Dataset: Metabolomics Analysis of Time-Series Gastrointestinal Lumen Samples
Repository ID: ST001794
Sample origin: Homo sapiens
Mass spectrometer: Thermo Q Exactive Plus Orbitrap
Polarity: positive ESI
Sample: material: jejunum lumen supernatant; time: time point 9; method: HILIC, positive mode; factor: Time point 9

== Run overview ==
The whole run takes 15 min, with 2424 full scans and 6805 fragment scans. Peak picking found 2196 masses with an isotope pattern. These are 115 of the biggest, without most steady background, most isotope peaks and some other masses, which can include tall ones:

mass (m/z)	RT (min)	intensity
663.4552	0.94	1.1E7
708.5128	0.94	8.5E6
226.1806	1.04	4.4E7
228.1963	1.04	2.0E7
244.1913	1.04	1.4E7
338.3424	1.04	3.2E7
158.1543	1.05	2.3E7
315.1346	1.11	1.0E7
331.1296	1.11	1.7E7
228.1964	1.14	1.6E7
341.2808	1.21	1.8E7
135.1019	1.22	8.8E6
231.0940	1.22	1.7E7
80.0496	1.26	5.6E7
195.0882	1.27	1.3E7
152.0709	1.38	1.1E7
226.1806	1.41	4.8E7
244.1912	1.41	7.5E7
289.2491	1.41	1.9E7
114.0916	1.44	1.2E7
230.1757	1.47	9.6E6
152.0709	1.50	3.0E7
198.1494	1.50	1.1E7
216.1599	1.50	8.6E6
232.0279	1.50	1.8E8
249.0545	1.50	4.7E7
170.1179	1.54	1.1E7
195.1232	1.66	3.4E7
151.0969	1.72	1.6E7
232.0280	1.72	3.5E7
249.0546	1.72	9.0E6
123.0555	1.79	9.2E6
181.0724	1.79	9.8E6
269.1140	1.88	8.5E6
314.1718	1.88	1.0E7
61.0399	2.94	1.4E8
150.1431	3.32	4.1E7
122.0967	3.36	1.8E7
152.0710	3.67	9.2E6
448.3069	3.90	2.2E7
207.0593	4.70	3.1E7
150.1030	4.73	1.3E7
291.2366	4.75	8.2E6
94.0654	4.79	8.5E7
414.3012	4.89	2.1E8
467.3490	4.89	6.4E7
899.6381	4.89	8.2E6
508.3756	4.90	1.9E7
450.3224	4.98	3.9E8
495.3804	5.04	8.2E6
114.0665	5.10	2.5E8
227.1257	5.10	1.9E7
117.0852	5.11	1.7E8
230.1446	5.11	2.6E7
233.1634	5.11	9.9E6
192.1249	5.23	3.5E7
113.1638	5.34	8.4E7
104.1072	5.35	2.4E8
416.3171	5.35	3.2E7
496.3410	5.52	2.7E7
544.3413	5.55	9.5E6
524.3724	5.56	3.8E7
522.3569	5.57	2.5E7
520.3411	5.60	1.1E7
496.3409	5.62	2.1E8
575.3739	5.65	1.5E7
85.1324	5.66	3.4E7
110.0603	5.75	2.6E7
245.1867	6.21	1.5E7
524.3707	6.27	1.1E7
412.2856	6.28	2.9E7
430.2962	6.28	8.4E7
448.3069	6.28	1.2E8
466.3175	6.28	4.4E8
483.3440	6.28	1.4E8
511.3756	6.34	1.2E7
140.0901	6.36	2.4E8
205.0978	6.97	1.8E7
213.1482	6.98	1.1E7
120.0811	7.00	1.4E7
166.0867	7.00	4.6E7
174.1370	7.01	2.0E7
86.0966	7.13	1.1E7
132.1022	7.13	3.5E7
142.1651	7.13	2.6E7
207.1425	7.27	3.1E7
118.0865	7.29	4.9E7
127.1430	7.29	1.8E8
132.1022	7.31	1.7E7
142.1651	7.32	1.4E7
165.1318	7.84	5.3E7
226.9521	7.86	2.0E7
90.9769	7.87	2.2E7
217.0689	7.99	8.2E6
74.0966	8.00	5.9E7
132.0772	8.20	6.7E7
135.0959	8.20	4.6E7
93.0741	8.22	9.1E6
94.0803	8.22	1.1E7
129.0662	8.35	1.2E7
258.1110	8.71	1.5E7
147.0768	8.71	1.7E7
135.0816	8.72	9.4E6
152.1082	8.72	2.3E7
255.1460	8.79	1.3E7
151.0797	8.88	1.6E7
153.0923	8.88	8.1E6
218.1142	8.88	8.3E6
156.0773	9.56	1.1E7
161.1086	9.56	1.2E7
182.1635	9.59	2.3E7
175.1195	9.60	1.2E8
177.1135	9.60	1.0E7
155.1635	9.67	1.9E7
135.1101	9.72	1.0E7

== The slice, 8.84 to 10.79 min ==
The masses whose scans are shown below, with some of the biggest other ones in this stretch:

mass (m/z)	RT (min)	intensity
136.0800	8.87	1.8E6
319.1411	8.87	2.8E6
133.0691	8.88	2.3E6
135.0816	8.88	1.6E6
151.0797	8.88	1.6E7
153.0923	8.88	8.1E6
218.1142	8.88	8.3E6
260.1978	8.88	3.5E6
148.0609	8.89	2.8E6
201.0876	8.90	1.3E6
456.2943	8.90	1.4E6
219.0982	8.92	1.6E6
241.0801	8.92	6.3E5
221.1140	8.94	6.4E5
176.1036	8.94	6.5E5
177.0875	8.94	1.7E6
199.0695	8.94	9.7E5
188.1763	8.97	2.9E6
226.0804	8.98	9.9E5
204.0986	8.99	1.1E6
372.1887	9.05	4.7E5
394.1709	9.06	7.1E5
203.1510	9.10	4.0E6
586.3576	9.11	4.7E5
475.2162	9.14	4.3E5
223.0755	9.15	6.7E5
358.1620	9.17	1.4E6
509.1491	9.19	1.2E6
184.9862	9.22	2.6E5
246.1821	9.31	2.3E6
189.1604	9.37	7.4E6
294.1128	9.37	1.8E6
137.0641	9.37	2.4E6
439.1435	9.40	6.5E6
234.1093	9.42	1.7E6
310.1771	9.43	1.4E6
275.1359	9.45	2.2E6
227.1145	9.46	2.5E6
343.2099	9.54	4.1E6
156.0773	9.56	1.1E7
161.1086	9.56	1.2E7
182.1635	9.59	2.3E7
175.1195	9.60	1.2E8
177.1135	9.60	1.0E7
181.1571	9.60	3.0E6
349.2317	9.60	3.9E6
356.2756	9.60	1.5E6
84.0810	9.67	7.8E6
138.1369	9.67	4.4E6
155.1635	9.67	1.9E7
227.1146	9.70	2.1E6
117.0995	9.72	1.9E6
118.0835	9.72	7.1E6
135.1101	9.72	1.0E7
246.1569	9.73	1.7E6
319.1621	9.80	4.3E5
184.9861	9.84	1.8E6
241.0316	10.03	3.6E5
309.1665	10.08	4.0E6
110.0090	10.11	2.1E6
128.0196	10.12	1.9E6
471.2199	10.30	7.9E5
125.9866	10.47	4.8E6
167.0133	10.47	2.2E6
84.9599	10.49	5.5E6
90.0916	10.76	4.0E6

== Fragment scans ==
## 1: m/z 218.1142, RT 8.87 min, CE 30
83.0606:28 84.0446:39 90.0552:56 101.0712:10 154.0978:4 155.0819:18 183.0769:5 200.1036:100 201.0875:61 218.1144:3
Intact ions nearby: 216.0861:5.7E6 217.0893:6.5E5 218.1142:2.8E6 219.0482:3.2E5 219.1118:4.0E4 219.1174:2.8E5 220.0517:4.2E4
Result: Tentatively H-Gln-Ala-OH, CC(NC(=O)C(N)CCC(N)=O)C(=O)O or a related isomer (C8H15N3O4, [M+H]+).
Annotated peaks: 83.0606 C4H7N2+; 84.0446 C4H6NO+; 90.0552 C3H8NO2+; 101.0712 C4H9N2O+; 154.0978 C7H12N3O+ (CH2O2 + H2O lost); 155.0819 C7H11N2O2+ (CH5NO2 lost); 183.0769 C8H11N2O3+ (H2O + NH3 lost); 200.1036 C8H14N3O3+ (H2O lost); 201.0875 C8H13N2O4+ (NH3 lost); 218.1144 precursor

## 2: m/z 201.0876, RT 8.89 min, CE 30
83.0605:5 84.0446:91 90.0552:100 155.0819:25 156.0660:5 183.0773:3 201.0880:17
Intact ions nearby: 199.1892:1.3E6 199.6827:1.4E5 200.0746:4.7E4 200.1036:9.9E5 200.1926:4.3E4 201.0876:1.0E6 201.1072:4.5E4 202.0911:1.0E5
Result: Appears at about the same time as scan 1, and together they fit one molecule, C8H15N3O4, as [M+H]+ there and [M+H-NH3]+ here. That would make the ion C8H13N2O4+.
Annotated peaks: 83.0605 C4H7N2+; 84.0446 C4H6NO+; 90.0552 C3H8NO2+; 155.0819 C7H11N2O2+ (CH2O2 lost); 156.0660 C7H10NO3+ (CH3NO lost); 201.0880 precursor

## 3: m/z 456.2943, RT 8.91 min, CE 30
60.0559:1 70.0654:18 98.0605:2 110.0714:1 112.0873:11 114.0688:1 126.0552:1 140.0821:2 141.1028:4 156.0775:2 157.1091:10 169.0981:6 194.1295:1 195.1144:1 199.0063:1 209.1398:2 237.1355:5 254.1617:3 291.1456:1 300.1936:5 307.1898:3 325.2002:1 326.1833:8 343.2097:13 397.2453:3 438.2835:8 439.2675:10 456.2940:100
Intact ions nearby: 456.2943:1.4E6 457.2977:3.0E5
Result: Likely formula C20H37N7O5 ([M+H]+, ion C20H38N7O5+).
Annotated peaks: 70.0654 C4H8N+; 98.0605 C5H8NO+; 110.0714 C5H8N3+; 112.0873 C5H10N3+; 126.0552 C6H8NO2+; 140.0821 C6H10N3O+; 141.1028 C7H13N2O+; 156.0775 C6H10N3O2+; 157.1091 C6H13N4O+; 169.0981 C8H13N2O2+; 194.1295 C10H16N3O+; 237.1355 C11H17N4O2+; 254.1617 C11H20N5O2+; 307.1898 C16H25N3O3+•; 326.1833 C14H24N5O4+; 343.2097 C14H27N6O4+; 397.2453 C19H33N4O5+ (CH5N3 lost); 438.2835 C20H36N7O4+ (H2O lost); 439.2675 C20H35N6O5+ (NH3 lost); 456.2940 precursor

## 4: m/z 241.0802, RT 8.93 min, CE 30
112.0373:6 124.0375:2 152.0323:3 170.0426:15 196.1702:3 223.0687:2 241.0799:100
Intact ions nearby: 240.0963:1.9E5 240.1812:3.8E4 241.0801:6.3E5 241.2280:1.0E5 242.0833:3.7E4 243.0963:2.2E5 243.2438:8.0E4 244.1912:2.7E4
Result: Likely formula C8H14N2O5 ([M+Na]+, ion C8H14N2NaO5+).
Candidates for C8H14N2O5 [M+Na]+, with the chance of each: Alanine glutamate, CC(N)C(=O)NC(CCC(=O)O)C(=O)O, p=0.25; r-glutamyl alanine, CC(NC(=O)C(N)CCC(=O)O)C(=O)O, p=0.24; CC(NC(=O)CCC(N)C(=O)O)C(=O)O, p=0.05; other, p=0.46
Annotated peaks: 112.0373 C3H7NNaO2+; 124.0375 C4H7NNaO2+; 152.0323 C5H7NNaO3+ (C3H7NO2 lost); 170.0426 C5H9NNaO4+ (C3H5NO lost); 223.0687 C8H12N2NaO4+ (H2O lost); 241.0799 precursor

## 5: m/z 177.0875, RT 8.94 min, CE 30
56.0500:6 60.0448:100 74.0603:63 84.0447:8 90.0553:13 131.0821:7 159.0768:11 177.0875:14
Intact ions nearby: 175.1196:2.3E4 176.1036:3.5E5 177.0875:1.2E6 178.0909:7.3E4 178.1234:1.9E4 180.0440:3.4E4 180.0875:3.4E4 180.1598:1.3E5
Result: Tentatively H-ser-ala-oh, CC(NC(=O)C(N)CO)C(=O)O or a related isomer (C6H12N2O4, [M+H]+).
Annotated peaks: 56.0500 C3H6N+; 60.0448 C2H6NO+; 74.0603 C3H8NO+; 84.0447 C4H6NO+ (C2H7NO3 lost); 90.0553 C3H8NO2+ (C3H5NO2 lost); 131.0821 C5H11N2O2+ (CH2O2 lost); 159.0768 C6H11N2O3+ (H2O lost); 177.0875 precursor

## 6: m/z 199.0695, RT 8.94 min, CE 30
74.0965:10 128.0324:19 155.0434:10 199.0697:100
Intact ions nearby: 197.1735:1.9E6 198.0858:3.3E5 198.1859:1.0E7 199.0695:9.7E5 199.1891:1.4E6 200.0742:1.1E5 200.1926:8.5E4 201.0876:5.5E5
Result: Appears at about the same time as scan 5, and the two masses fit one molecule, C6H12N2O4, as [M+H]+ there and [M+Na]+ here. The ion is then C6H12N2NaO4+.
Annotated peaks: 74.0965 C4H12N+; 128.0324 C3H7NNaO3+ (C3H5NO lost); 155.0434 C4H8N2NaO3+ (C2H4O lost); 199.0697 precursor

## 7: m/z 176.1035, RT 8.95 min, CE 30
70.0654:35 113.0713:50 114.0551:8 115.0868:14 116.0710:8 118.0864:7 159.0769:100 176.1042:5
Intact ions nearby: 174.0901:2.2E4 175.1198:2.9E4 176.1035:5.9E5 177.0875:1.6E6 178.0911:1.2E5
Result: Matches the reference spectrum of Citrulline. Formula C6H13N3O3, ion [M+H]+, structure NC(=O)NCCCC(N)C(=O)O.
Annotated peaks: 70.0654 C4H8N+; 113.0713 C5H9N2O+ (CH5NO2 lost); 114.0551 C5H8NO2+ (CH6N2O lost); 115.0868 C5H11N2O+ (CH3NO2 lost); 116.0710 C5H10NO2+ (CH4N2O lost); 118.0864 C5H12NO2+ (CH2N2O lost); 159.0769 C6H11N2O3+ (NH3 lost); 176.1042 precursor

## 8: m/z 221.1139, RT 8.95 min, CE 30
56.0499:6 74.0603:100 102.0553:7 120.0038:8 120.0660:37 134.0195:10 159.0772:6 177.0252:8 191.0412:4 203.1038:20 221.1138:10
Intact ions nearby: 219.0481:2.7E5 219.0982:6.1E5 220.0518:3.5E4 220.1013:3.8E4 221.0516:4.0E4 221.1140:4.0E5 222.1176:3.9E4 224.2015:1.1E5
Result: Tentatively threonyl-threonine, CC(O)C(N)C(=O)NC(C(=O)O)C(C)O or a related isomer (C8H16N2O5, [M+H]+).
Annotated peaks: 56.0499 C3H6N+; 74.0603 C3H8NO+; 102.0553 C4H8NO2+; 120.0660 C4H10NO3+; 159.0772 C6H11N2O3+ (C2H6O2 lost); 203.1038 C8H15N2O4+ (H2O lost); 221.1138 precursor

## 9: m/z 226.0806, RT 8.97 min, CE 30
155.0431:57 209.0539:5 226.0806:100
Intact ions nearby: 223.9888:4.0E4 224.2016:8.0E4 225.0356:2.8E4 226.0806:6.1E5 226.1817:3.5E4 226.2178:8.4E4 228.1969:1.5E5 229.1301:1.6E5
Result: Likely formula C7H13N3O4 ([M+Na]+, ion C7H13N3NaO4+).
Candidates for C7H13N3O4 [M+Na]+, with the chance of each: ala-asn, CC(N)C(=O)NC(CC(N)=O)C(=O)O, p=0.26; Asn-Ala, CC(NC(=O)C(N)CC(N)=O)C(=O)O, p=0.07; other, p=0.67
Annotated peaks: 155.0431 C4H8N2NaO3+ (C3H5NO lost); 209.0539 C7H10N2NaO4+ (NH3 lost); 226.0806 precursor

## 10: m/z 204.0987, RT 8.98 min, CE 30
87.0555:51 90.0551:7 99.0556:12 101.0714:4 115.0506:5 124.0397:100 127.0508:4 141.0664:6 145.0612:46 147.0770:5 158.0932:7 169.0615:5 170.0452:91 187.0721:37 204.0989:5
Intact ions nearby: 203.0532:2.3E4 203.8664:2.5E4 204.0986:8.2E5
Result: Elutes with scan 9, and the two masses fit one molecule, C7H13N3O4, as [M+Na]+ there and [M+H]+ here. Tentatively Asn-Ala, CC(NC(=O)C(N)CC(N)=O)C(=O)O or a related isomer (C7H13N3O4, [M+H]+).
Annotated peaks: 87.0555 C3H7N2O+; 90.0551 C3H8NO2+; 99.0556 C4H7N2O+; 101.0714 C4H9N2O+; 115.0506 C4H7N2O2+ (C3H7NO2 lost); 124.0397 C6H6NO2+; 127.0508 C5H7N2O2+ (C2H7NO2 lost); 141.0664 C6H9N2O2+ (CH5NO2 lost); 145.0612 C5H9N2O3+ (C2H5NO lost); 147.0770 C5H11N2O3+ (C2H3NO lost); 158.0932 C6H12N3O2+ (CH2O2 lost); 169.0615 C7H9N2O3+ (H2O + NH3 lost); 187.0721 C7H11N2O4+ (NH3 lost); 204.0989 precursor

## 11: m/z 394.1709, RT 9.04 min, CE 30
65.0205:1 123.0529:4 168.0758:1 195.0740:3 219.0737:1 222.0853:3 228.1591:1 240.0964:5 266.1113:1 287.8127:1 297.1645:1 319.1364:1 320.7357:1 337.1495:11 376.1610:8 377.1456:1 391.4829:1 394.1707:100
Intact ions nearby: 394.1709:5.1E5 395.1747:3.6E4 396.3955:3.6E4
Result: Likely formula C15H25N5O6 ([M+Na]+, ion C15H25N5NaO6+).
Candidates for C15H25N5O6 [M+Na]+, with the chance of each: CC(NC(=O)C(N)CCC(N)=O)C(=O)N1CCCC1C(=O)NCC(=O)O (in silico), p=0.23; other, p=0.77
Annotated peaks: 123.0529 C4H8N2NaO+; 195.0740 C7H12N2NaO3+; 222.0853 C8H13N3NaO3+; 240.0964 C8H15N3NaO4+; 266.1113 C10H17N3NaO4+; 337.1495 C13H22N4NaO5+ (C2H3NO lost); 376.1610 C15H23N5NaO5+ (H2O lost); 394.1707 precursor

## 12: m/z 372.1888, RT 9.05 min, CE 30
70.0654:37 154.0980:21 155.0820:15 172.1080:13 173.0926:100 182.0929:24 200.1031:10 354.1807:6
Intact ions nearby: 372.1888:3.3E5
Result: Comes out with scan 11, and the two masses fit one molecule, C15H25N5O6, as [M+Na]+ there and [M+H]+ here. That would make the ion C15H26N5O6+.
Candidates for C15H25N5O6 [M+H]+, with the chance of each: CC(NC(=O)C(N)CCC(N)=O)C(=O)N1CCCC1C(=O)NCC(=O)O (in silico), p=0.19; other, p=0.81
Annotated peaks: 70.0654 C4H8N+; 154.0980 C7H12N3O+; 155.0820 C7H11N2O2+; 172.1080 C7H14N3O2+; 173.0926 C7H13N2O3+; 182.0929 C8H12N3O2+; 200.1031 C8H14N3O3+

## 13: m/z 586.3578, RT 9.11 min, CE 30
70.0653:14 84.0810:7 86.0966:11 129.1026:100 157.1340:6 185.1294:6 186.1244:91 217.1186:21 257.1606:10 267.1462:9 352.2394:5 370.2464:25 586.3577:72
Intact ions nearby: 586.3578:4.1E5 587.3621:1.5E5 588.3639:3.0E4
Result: Small ions: 157.1340 C8H17N2O+, 129.1026 C6H13N2O+, 86.0966 C5H12N+, 84.0810 C5H10N+, 70.0653 C4H8N+. No formula scored well. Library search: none.

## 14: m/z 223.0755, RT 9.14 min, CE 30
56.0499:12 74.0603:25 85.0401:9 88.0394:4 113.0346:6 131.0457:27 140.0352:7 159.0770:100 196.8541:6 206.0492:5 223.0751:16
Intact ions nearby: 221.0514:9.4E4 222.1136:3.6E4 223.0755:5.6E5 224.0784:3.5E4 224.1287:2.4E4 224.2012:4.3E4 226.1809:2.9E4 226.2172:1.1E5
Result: Likely formula C7H14N2O4S ([M+H]+, ion C7H15N2O4S+). Class: Carboxylic acids and derivatives.
Candidates for C7H14N2O4S [M+H]+, with the chance of each: 2-[[(2S)-2-amino-4-methylsulfinylbutanoyl]amino]acetic acid, CS(=O)CCC(N)C(=O)NCC(=O)O (in silico), p=0.17; other, p=0.83
Annotated peaks: 56.0499 C3H6N+; 74.0603 C3H8NO+; 85.0401 C3H5N2O+; 88.0394 C3H6NO2+; 113.0346 C4H5N2O2+; 131.0457 C4H7N2O3+ (C3H8OS lost); 140.0352 C6H6NO3+; 159.0770 C6H11N2O3+ (CH4OS lost); 206.0492 C7H12NO4S+ (NH3 lost); 223.0751 precursor

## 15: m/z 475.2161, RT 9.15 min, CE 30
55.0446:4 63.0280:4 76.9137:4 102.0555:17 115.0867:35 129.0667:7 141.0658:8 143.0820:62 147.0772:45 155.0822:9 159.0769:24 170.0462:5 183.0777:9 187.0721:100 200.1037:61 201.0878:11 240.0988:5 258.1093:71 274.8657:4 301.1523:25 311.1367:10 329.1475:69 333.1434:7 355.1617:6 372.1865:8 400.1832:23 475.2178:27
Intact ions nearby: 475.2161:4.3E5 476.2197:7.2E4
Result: Likely formula C18H30N6O9 ([M+H]+, ion C18H31N6O9+).
Annotated peaks: 102.0555 C4H8NO2+; 115.0867 C5H11N2O+; 129.0667 C5H9N2O2+; 141.0658 C6H9N2O2+; 143.0820 C6H11N2O2+; 147.0772 C5H11N2O3+; 155.0822 C7H11N2O2+; 159.0769 C6H11N2O3+; 183.0777 C8H11N2O3+; 187.0721 C7H11N2O4+; 200.1037 C8H14N3O3+; 201.0878 C8H13N2O4+; 240.0988 C10H14N3O4+; 258.1093 C10H16N3O5+; 301.1523 C12H21N4O5+; 311.1367 C13H19N4O5+; 355.1617 C15H23N4O6+; 400.1832 C16H26N5O7+ (C2H5NO2 lost); 475.2178 precursor

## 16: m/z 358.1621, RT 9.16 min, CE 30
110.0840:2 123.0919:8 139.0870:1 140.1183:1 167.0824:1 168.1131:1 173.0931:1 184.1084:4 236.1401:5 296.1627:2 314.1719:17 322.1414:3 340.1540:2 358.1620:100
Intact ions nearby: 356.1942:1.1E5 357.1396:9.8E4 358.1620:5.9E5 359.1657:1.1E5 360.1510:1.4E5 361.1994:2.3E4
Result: The ion is C15H24N3O7+.
Annotated peaks: 123.0919 C7H11N2+; 140.1183 C7H14N3+; 167.0824 C8H11N2O2+; 184.1084 C8H14N3O2+; 236.1401 C12H18N3O2+; 314.1719 C14H24N3O5+ (CO2 lost); 322.1414 C15H20N3O5+ (2 H2O lost); 358.1620 precursor

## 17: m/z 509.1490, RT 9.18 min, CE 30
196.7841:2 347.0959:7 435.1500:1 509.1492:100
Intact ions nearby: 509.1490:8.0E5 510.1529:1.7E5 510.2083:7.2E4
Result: Ion formula probably C18H30NaO15+.
Annotated peaks: 347.0959 C12H20NaO10+; 435.1500 C18H27O12+; 509.1492 precursor

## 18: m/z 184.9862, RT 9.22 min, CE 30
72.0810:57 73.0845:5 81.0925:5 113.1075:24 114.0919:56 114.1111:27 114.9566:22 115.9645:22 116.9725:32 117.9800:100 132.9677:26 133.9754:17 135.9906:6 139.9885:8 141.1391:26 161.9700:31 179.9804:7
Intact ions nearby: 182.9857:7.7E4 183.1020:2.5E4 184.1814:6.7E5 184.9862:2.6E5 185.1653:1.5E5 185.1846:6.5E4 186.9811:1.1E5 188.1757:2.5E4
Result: Likely inorganic or metal-containing ion.

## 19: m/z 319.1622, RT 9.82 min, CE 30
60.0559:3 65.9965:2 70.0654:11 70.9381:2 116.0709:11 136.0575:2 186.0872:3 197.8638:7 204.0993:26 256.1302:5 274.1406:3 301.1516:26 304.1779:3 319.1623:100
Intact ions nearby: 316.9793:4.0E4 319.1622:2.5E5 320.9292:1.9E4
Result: Likely formula C12H22N4O6 ([M+H]+, ion C12H23N4O6+).
Candidates for C12H22N4O6 [M+H]+, with the chance of each: Imidazolone A, NC(CCCN=C1NC(=O)C(CC(O)C(O)CO)N1)C(=O)O, p=0.32; NC1=NC(CC(O)C(O)CO)C(=O)N1CCCC(N)C(=O)O, p=0.09; N=C1NC(=O)C(CC(O)C(O)CO)N1CCCC(N)C(=O)O, p=0.07; CC1(O)NC(=NCCCC(N)C(=O)O)NC(C)(C(=O)O)C1O, p=0.04; other, p=0.48
Annotated peaks: 70.0654 C4H8N+; 116.0709 C5H10NO2+; 186.0872 C7H12N3O3+; 204.0993 C7H14N3O4+; 256.1302 C11H18N3O4+ (CH5NO2 lost); 274.1406 C11H20N3O5+ (CH3NO lost); 301.1516 C12H21N4O5+ (H2O lost); 319.1623 precursor

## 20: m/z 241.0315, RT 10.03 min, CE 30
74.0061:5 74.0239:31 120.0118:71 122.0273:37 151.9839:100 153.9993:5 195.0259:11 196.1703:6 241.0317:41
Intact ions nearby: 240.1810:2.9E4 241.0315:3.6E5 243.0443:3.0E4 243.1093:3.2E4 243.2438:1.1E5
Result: C6H12N2O4S2, seen as [M+H]+. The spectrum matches Cystine, NC(CSSCC(N)C(=O)O)C(=O)O (MSI level 2).
Annotated peaks: 74.0061 C2H4NS+; 74.0239 C2H4NO2+; 120.0118 C3H6NO2S+; 122.0273 C3H8NO2S+; 151.9839 C3H6NO2S2+ (C3H7NO2 lost); 153.9993 C3H8NO2S2+ (C3H5NO2 lost); 195.0259 C5H11N2O2S2+ (CH2O2 lost); 241.0317 precursor

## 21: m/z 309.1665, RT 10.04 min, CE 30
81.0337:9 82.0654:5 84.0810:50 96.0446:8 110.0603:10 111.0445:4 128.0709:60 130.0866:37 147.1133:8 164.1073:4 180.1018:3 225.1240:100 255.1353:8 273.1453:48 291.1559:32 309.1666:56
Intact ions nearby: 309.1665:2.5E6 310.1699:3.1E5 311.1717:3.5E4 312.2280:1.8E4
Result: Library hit: fructosyl-lysine; C12H24N2O7; [M+H]+; NC(CCCCNCC(=O)C(O)C(O)C(O)CO)C(=O)O. Isomers are not excluded.
Annotated peaks: 81.0337 C5H5O+; 82.0654 C5H8N+; 84.0810 C5H10N+; 96.0446 C5H6NO+; 110.0603 C6H8NO+; 111.0445 C6H7O2+; 128.0709 C6H10NO2+; 130.0866 C6H12NO2+; 147.1133 C6H15N2O2+; 164.1073 C10H14NO+; 180.1018 C10H14NO2+; 225.1240 C11H17N2O3+; 255.1353 C12H19N2O4+ (3 H2O lost); 273.1453 C12H21N2O5+ (2 H2O lost); 291.1559 C12H23N2O6+ (H2O lost); 309.1666 precursor

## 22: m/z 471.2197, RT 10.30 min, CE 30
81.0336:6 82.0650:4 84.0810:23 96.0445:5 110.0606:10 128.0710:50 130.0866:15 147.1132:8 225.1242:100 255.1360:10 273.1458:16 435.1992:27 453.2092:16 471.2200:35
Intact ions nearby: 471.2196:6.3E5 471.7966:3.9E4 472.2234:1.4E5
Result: The ion is C18H35N2O12+.
Annotated peaks: 81.0336 C5H5O+; 82.0650 C5H8N+; 84.0810 C5H10N+; 96.0445 C5H6NO+; 110.0606 C6H8NO+; 128.0710 C6H10NO2+; 130.0866 C6H12NO2+; 147.1132 C6H15N2O2+; 225.1242 C11H17N2O3+; 273.1458 C12H21N2O5+; 435.1992 C18H31N2O10+ (2 H2O lost); 453.2092 C18H33N2O11+ (H2O lost); 471.2200 precursor

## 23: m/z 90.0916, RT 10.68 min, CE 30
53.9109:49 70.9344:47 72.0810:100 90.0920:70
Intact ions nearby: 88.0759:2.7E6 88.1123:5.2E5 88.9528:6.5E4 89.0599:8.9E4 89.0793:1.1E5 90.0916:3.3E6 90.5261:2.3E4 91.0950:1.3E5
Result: Likely formula C4H11NO ([M+H]+, ion C4H12NO+).
Candidates for C4H11NO [M+H]+, with the chance of each: Dimethylethanolamine, CN(C)CCO, p=0.41; 2-(ethylamino)ethanol, CCNCCO, p=0.15; propan-2-yloxymethanamine, CC(C)OCN, p=0.04; other, p=0.40
Annotated peaks: 72.0810 C4H10N+ (H2O lost); 90.0920 precursor

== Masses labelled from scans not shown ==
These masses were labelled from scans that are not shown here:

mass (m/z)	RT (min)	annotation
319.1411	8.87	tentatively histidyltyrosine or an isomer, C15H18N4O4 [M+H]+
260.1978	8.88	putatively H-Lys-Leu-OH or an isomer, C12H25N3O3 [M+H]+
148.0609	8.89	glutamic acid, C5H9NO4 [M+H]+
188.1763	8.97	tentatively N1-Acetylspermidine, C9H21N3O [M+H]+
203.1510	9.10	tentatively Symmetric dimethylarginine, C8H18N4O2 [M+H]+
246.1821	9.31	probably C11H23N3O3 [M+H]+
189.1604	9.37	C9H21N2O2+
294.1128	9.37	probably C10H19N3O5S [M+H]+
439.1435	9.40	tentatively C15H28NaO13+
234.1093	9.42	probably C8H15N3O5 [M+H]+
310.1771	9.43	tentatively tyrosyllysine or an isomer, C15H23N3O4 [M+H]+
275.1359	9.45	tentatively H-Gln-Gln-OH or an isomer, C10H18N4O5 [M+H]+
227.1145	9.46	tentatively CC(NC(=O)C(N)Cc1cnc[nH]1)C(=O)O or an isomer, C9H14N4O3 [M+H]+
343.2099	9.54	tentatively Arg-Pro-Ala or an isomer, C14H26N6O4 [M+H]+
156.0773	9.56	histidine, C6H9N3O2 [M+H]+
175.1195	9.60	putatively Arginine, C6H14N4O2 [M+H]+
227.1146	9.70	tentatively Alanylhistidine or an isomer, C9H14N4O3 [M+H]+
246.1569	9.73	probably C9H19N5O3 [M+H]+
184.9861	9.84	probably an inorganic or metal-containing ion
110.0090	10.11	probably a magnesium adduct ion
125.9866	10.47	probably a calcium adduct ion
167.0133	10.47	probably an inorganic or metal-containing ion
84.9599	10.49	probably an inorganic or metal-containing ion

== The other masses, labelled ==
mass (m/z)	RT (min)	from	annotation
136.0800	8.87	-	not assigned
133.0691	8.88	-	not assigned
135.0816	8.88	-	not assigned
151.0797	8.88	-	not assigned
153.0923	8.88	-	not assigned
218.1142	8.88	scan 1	tentatively H-Gln-Ala-OH or an isomer, C8H15N3O4 [M+H]+
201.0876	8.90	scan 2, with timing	probably [M+H-NH3]+ of the molecule that gives 218.1142 (tentatively H-Gln-Ala-OH or an isomer)
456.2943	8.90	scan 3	probably C20H37N7O5 [M+H]+
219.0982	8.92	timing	probably [M+H]+ of the molecule that gives 241.0801 (C8H14N2O5)
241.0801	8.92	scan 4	probably C8H14N2O5 [M+Na]+
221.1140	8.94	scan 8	tentatively threonyl-threonine or an isomer, C8H16N2O5 [M+H]+
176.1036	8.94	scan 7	putatively Citrulline, C6H13N3O3 [M+H]+
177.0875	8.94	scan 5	tentatively H-ser-ala-oh or an isomer, C6H12N2O4 [M+H]+
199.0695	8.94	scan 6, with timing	probably [M+Na]+ of the molecule that gives 177.0875 (tentatively H-ser-ala-oh or an isomer)
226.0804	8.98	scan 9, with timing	probably [M+Na]+ of the molecule that gives 204.0986 (tentatively Asn-Ala or an isomer)
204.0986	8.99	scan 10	tentatively Asn-Ala or an isomer, C7H13N3O4 [M+H]+
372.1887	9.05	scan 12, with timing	probably [M+H]+ of the molecule that gives 394.1709 (C15H25N5O6)
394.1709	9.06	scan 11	probably C15H25N5O6 [M+Na]+
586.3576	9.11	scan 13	not assigned
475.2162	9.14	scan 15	probably C18H30N6O9 [M+H]+
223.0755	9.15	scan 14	probably C7H14N2O4S [M+H]+
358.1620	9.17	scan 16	C15H24N3O7+
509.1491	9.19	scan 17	tentatively C18H30NaO15+
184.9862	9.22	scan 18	probably an inorganic or metal-containing ion
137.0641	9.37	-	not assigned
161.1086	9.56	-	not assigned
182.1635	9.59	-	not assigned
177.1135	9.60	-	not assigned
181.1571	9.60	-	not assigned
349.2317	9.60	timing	probably [2M+H]+ of the molecule that gives 175.1195 (putatively Arginine)
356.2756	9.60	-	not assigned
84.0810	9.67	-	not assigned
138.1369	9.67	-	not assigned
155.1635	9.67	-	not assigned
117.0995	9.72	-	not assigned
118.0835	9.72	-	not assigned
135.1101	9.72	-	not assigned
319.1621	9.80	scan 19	probably C12H22N4O6 [M+H]+
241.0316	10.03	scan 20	putatively Cystine, C6H12N2O4S2 [M+H]+
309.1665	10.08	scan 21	putatively fructosyl-lysine, C12H24N2O7 [M+H]+
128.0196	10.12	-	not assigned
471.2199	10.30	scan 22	C18H35N2O12+
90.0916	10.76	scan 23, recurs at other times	probably C4H11NO [M+H]+ (perhaps background, or a peak's tail)

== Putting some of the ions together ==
- At 8.88 min, 2 masses probably come from one molecule, tentatively H-Gln-Ala-OH or an isomer (C8H15N3O4): 218.1142 [M+H]+ and 201.0876 [M+H-NH3]+.
- At 8.92 min, 2 masses probably come from one molecule, C8H14N2O5: 241.0801 [M+Na]+ and 219.0982 [M+H]+.
- At 8.94 min, 2 masses probably come from one molecule, tentatively H-ser-ala-oh or an isomer (C6H12N2O4): 177.0875 [M+H]+ and 199.0695 [M+Na]+.
- At 8.99 min, 2 masses probably come from one molecule, tentatively Asn-Ala or an isomer (C7H13N3O4): 204.0986 [M+H]+ and 226.0804 [M+Na]+.
- At 9.06 min, 2 masses probably come from one molecule, C15H25N5O6: 394.1709 [M+Na]+ and 372.1887 [M+H]+.
- At 9.60 min, 2 masses probably come from one molecule, putatively Arginine (C6H14N4O2): 175.1195 [M+H]+ and 349.2317 [2M+H]+.